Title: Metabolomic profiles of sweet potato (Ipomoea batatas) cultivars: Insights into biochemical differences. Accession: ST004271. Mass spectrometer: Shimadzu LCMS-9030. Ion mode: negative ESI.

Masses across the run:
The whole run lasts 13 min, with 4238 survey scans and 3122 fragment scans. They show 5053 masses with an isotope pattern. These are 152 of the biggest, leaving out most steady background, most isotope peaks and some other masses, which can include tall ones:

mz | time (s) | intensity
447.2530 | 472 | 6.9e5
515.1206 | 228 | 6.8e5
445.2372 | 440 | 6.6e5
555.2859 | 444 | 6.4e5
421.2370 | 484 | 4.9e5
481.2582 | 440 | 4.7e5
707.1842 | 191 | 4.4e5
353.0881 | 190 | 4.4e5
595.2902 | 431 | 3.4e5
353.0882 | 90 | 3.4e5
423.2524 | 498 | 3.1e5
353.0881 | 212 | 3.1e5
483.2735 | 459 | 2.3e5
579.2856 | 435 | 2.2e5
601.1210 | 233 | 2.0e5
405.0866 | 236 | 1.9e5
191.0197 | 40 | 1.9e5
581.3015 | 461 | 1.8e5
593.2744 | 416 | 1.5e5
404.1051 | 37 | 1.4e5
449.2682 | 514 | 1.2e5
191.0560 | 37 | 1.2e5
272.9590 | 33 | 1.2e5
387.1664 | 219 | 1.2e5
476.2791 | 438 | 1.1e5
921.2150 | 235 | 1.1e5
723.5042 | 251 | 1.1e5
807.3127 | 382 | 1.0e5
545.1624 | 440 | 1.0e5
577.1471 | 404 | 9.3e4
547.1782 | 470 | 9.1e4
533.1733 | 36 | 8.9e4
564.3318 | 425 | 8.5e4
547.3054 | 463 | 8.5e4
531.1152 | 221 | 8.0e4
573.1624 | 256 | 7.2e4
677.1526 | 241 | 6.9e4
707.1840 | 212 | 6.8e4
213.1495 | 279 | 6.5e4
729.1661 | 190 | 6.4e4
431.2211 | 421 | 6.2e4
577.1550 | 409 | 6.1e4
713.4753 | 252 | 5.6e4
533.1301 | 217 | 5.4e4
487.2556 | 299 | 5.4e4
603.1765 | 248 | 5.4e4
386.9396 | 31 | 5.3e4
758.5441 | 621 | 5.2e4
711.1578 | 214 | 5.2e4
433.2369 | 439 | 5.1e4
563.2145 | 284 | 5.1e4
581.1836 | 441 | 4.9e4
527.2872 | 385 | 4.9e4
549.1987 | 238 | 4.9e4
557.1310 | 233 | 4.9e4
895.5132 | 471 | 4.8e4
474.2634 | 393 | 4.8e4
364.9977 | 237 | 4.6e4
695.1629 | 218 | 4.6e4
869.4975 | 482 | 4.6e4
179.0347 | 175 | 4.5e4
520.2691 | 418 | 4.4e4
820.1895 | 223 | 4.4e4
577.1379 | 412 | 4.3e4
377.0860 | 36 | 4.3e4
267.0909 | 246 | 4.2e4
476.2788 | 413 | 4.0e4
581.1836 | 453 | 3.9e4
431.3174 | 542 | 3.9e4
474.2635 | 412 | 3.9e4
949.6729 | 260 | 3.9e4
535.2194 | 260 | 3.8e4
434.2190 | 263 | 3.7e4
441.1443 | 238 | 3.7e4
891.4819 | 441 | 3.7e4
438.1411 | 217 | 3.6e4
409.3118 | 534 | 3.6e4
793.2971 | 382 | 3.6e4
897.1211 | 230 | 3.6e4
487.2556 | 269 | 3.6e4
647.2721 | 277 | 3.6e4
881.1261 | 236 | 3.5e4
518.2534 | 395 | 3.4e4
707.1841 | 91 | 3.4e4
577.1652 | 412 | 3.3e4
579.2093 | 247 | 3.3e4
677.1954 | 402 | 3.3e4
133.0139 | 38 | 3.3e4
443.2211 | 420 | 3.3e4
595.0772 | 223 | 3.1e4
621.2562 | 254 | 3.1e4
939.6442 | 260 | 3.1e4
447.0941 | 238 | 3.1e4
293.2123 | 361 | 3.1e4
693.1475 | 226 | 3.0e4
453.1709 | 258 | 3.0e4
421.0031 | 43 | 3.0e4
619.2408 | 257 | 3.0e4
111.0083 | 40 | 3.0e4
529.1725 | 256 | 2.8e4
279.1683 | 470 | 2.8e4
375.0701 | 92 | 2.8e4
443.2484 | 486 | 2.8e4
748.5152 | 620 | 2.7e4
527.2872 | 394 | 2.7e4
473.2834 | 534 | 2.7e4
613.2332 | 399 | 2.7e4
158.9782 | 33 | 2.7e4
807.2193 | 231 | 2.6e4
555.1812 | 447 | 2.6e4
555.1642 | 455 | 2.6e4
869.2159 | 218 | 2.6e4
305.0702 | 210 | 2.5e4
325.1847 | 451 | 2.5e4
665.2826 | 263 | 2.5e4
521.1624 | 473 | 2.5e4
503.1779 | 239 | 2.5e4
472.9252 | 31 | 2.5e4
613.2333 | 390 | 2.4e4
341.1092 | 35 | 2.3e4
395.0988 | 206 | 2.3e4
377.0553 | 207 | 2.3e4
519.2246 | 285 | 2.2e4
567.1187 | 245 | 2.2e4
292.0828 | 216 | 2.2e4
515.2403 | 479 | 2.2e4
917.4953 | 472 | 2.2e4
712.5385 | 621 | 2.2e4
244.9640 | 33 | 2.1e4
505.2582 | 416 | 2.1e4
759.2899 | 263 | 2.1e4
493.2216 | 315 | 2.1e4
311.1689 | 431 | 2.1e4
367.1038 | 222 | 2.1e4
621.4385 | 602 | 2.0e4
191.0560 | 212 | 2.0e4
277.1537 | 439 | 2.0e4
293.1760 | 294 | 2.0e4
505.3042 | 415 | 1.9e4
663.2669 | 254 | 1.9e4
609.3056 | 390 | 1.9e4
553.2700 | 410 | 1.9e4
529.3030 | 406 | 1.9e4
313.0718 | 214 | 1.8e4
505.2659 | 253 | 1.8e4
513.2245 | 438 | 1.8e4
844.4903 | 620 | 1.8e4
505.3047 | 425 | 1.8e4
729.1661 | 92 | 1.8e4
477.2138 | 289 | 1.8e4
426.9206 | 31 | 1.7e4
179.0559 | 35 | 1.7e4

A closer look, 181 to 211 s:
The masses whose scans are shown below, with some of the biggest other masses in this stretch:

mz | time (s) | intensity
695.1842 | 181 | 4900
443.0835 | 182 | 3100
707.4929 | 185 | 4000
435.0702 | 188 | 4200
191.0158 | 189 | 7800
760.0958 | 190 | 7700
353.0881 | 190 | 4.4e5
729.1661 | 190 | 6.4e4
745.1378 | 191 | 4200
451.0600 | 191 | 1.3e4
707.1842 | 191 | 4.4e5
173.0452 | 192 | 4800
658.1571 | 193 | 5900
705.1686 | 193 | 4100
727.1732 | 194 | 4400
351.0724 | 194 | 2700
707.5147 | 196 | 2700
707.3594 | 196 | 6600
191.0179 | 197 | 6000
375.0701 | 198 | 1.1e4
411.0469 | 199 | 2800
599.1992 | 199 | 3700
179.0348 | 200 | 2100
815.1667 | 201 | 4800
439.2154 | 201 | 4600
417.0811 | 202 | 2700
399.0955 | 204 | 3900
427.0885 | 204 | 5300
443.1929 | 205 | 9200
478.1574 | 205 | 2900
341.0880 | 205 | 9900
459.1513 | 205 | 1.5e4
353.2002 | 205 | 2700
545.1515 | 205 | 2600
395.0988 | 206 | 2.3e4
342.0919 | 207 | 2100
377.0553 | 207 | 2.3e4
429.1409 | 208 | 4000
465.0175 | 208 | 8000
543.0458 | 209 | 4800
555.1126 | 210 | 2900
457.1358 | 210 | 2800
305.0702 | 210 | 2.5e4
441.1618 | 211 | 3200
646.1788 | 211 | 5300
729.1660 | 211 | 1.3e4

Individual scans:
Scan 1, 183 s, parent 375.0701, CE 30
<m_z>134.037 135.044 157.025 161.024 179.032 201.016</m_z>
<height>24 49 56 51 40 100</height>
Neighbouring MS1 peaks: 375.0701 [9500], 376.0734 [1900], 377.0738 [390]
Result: Likely Chlorogenic Acid, O=C(C=Cc1ccc(O)c(O)c1)OC1CC(O)(C(=O)O)CC(O)C1O (C16H18O9, [M+Na-2H]-). Another ion of the same compound would help confirm this. (p = 0.80).
Assigned peaks:
  134.037 C8H6O2-•
  135.044 C8H7O2-
  161.024 C9H5O3-
  179.032 C7H8NaO4-
  201.016 C9H6NaO4-

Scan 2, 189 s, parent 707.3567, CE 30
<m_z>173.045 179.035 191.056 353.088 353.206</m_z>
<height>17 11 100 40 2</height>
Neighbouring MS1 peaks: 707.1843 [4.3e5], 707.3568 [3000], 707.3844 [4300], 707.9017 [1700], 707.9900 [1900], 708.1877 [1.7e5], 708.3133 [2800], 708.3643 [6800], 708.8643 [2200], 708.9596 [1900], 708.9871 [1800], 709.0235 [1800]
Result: Formula: undetermined. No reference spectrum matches. The spectrum may be mixed.

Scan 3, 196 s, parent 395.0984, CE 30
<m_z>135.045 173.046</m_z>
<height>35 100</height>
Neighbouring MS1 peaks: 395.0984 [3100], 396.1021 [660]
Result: Best ion formula, uncertain: C18H19O10-. (p = 0.81).
Assigned peaks:
  135.045 C8H7O2-
  173.046 C7H9O5-

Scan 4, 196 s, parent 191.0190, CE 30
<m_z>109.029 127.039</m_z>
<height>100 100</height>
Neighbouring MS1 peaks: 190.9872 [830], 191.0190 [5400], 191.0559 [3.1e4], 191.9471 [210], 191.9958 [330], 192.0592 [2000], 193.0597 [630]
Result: Ion formula C6H7O7-; adduct and structure open. A better scan would help confirm this. The spectrum may be mixed.

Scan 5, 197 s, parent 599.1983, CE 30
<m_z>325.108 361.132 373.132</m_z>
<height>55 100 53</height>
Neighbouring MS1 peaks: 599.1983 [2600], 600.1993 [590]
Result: Ion formula C27H35O15-; adduct and structure open. A better scan would help confirm this.

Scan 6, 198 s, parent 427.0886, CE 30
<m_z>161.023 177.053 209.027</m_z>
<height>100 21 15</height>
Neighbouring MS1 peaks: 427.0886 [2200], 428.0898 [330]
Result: Best ion formula, uncertain: C18H19O12-. (p = 0.61).
Assigned peaks:
  161.023 C9H5O3-
Ranked candidates for C16H16O10 [M+CH3COO]-:
  0.12 O=C(O)c1cc(=O)oc2cc(OC3OC(CO)C(O)C(O)C3O)ccc12
  0.06 O=C(O)c1cc2ccc(OC3OC(CO)C(O)C(O)C3O)cc2oc1=O
  0.82 something else

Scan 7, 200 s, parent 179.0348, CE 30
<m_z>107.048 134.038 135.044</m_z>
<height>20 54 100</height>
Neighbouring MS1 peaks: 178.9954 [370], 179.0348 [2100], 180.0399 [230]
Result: Ion formula C9H7O4-; adduct and structure open. (p = 1.00). Likely class: Cinnamic acids and derivatives. Possibly formed in the source.
Assigned peaks:
  134.038 C8H6O2-•
  135.044 C8H7O2- loss of CO2

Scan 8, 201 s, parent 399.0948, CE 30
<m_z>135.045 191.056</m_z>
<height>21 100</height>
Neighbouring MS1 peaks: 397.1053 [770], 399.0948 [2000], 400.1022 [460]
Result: This mass peaks at the same time as that of scan 1, and together they fit one molecule, C16H18O9, as [M+Na-2H]- there and [M+HCOO]- here. So this ion is probably C17H19O11-.
Assigned peaks:
  135.045 C8H7O2-
  191.056 C7H11O6-

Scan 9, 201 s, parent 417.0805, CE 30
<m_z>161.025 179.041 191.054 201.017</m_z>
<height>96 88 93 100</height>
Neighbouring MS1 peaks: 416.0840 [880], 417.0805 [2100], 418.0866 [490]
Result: Best ion formula, uncertain: C18H18NaO10-. Another ion of the same compound would help confirm this.

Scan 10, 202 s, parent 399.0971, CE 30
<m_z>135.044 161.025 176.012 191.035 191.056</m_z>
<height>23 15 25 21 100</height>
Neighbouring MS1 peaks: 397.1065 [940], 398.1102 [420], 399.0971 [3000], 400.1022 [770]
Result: This mass peaks at the same time as that of scan 1, and together they fit one molecule, C16H18O9, as [M+Na-2H]- there and [M+HCOO]- here. That would make the ion C17H19O11-.
Assigned peaks:
  135.044 C8H7O2-
  161.025 C9H5O3-
  191.035 C10H7O4-
  191.056 C7H11O6-

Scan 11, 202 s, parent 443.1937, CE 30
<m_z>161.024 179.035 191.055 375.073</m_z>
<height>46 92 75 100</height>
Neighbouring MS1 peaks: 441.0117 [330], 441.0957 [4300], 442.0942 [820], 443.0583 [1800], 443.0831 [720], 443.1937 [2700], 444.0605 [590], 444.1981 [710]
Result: Best ion formula, uncertain: C21H31O10-. A better scan would help confirm this. (p = 0.78).
Assigned peaks:
  161.024 C9H5O3-
  179.035 C9H7O4-
  191.055 C7H11O6-
Ranked candidates for C21H32O10 [M-H]-:
  0.27 dihydrophaseic acid 4-O-glucoside, CC(C=CC1(O)C2(C)COC1(C)CC(OC1OC(CO)C(O)C(O)C1O)C2)=CC(=O)O
  0.04 CC1=CCC(OC2OC(CO)C(O)C(O)C2O)C2(C)CCC3(O)C(OC(=O)C3(C)O)C12
  0.69 something else

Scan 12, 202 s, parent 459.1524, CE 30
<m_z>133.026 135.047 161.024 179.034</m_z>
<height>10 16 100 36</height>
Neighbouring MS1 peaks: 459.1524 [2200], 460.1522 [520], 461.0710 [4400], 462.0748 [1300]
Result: [M-H]- of C20H28O12; a weak lead is CC(O)(CO)C(O)COC1OC(COC(=O)C=Cc2ccc(O)c(O)c2)C(O)C(O)C1O or something close to it. (p = 0.51). Likely class: Fatty Acyls.
Assigned peaks:
  161.024 C9H5O3-
  179.034 C9H7O4-

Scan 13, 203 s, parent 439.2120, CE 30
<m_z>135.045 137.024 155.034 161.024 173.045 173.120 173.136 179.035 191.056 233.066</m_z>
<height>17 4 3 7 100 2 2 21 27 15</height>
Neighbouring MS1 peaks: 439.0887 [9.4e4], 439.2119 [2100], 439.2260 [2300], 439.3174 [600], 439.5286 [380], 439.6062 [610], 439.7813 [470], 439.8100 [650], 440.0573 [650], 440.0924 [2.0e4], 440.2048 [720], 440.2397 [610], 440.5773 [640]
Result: Tentative formulas, best first: C18H35N2O8S-, score 0.08. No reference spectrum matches. The spectrum may be mixed.

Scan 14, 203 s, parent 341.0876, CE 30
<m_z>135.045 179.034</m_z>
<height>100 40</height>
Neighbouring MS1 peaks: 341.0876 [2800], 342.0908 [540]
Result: Likely Caffeic acid hexoside, O=C(C=Cc1ccc(O)c(O)c1)OC1OC(CO)C(O)C(O)C1O or a close isomer (C15H18O9, [M-H]-). (p = 0.81).
Assigned peaks:
  135.045 C8H7O2-
  179.034 C9H7O4-
Ranked candidates for C15H18O9 [M-H]-:
  0.13 Caffeic acid hexoside, O=C(C=Cc1ccc(O)c(O)c1)OC1OC(CO)C(O)C(O)C1O
  0.05 O=C(C=Cc1ccc(O)c(O)c1)OC1C(O)C(O)C(O)C(O)C1O
  0.05 O=CC(OC(=O)C=Cc1ccc(O)c(O)c1)C(O)C(O)C(O)CO
  0.04 Glucocaffeic acid, O=C(O)C=Cc1ccc(OC2OC(CO)C(O)C(O)C2O)c(O)c1
  0.03 Caffeic acid 3-glucoside, O=C(O)C=Cc1ccc(O)c(OC2OC(CO)C(O)C(O)C2O)c1
  0.70 something else

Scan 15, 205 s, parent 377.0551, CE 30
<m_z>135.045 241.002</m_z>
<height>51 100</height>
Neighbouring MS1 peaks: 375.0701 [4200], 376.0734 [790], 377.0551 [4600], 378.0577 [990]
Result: Ion formula C14H17O10S-; adduct and structure open. (p = 0.98). Likely class: Organooxygen compounds.
Assigned peaks:
  135.045 C8H7O2-
  241.002 C6H9O8S-

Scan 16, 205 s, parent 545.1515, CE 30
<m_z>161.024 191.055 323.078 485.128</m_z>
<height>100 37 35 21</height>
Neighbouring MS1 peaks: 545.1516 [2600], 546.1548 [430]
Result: Best ion formula, uncertain: C23H29O15-. (p = 0.71).
Assigned peaks:
  161.024 C9H5O3-
  191.055 C7H11O6-
  323.078 C15H15O8-
  485.128 C21H25O13- loss of C2H4O2

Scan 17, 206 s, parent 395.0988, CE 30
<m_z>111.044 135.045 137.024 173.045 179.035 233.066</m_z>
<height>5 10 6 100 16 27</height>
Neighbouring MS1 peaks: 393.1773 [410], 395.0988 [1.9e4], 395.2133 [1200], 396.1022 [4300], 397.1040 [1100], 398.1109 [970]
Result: [M-H]- of C18H20O10; a weak lead is CC(=O)OC1C(O)CC(O)(C(=O)O)CC1OC(=O)C=Cc1ccc(O)c(O)c1 or something close to it. (p = 0.53). Likely class: Organooxygen compounds.
Assigned peaks:
  135.045 C8H7O2-
  137.024 C7H5O3-
  173.045 C7H9O5-
  179.035 C9H7O4-
  233.066 C9H13O7-
Ranked candidates for C18H20O10 [M-H]-:
  0.35 CC(=O)OC1C(O)CC(O)(C(=O)O)CC1OC(=O)C=Cc1ccc(O)c(O)c1
  0.06 CC(=O)OC1(C(=O)O)CC(O)C(OC(=O)C=Cc2ccc(O)c(O)c2)C(O)C1
  0.05 CC(=O)OC1CC(O)(C(=O)O)CC(O)C1OC(=O)C=Cc1ccc(O)c(O)c1 (in silico)
  0.54 something else

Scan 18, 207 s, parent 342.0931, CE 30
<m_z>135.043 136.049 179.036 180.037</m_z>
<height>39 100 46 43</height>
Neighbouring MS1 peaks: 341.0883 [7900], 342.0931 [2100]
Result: Best ion formula, uncertain: C15H17O9-. The selected precursor is its M+1 isotope peak.

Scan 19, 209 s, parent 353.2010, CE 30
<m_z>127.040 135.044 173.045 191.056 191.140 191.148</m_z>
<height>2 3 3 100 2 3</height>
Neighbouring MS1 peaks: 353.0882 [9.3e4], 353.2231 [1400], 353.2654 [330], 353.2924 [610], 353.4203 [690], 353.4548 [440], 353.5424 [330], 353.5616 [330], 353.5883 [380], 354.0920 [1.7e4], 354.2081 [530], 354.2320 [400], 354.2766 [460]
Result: Tentative formulas, best first: C16H33O6S-, score 0.45. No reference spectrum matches. The spectrum may be mixed.

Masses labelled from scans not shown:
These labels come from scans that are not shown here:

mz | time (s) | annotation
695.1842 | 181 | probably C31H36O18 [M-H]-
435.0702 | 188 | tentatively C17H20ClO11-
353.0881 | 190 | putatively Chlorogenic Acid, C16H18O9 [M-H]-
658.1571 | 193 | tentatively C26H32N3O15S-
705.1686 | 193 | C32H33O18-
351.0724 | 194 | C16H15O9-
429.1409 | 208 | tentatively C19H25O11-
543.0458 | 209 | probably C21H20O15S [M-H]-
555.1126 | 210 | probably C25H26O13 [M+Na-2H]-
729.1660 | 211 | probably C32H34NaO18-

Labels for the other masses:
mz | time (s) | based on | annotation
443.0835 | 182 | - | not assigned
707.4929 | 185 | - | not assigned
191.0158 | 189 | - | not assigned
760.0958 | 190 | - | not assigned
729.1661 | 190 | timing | probably [2M+Na-2H]- of the molecule that gives 353.0881 (putatively Chlorogenic Acid)
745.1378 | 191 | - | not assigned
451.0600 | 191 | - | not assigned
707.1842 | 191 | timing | probably [2M-H]- of the molecule that gives 353.0881 (putatively Chlorogenic Acid)
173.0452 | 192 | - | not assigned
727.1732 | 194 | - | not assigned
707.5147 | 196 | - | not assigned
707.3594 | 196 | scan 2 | not assigned
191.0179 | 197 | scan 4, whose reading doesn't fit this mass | not assigned
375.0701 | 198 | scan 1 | likely Chlorogenic Acid, C16H18O9 [M+Na-2H]-
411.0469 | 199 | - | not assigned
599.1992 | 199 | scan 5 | probably C27H35O15-
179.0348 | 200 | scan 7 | C9H7O4-
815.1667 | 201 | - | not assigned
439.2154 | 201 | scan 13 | not assigned
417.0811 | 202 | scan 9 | tentatively C18H18NaO10-
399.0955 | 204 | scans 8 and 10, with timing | probably [M+HCOO]- of the molecule that gives 375.0701 (likely Chlorogenic Acid)
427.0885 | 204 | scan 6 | tentatively C18H19O12-
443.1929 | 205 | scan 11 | tentatively C21H31O10-
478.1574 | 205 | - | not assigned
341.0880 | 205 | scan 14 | likely Caffeic acid hexoside or an isomer, C15H18O9 [M-H]-
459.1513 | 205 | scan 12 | tentatively CC(O)(CO)C(O)COC1OC(COC(=O)C=Cc2ccc(O)c(O)c2)C(O)C(O)C1O or an isomer, C20H28O12 [M-H]-
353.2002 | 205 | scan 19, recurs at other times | not assigned (perhaps background, or a peak's tail)
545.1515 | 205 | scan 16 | tentatively C23H29O15-
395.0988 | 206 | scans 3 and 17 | tentatively CC(=O)OC1C(O)CC(O)(C(=O)O)CC1OC(=O)C=Cc1ccc(O)c(O)c1 or an isomer, C18H20O10 [M-H]-
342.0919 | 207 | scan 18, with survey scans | probably an isotope peak of 341.0880
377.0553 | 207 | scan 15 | C14H17O10S-
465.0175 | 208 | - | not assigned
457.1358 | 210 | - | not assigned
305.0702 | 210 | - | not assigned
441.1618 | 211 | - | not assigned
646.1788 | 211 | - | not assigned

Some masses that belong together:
- At 190 s, 3 masses probably come from one molecule, putatively Chlorogenic Acid (C16H18O9): 353.0881 [M-H]-, 707.1842 [2M-H]- and 729.1661 [2M+Na-2H]-.
- At 198 s, 2 masses probably come from one molecule, likely Chlorogenic Acid (C16H18O9): 375.0701 [M+Na-2H]- and 399.0955 [M+HCOO]-.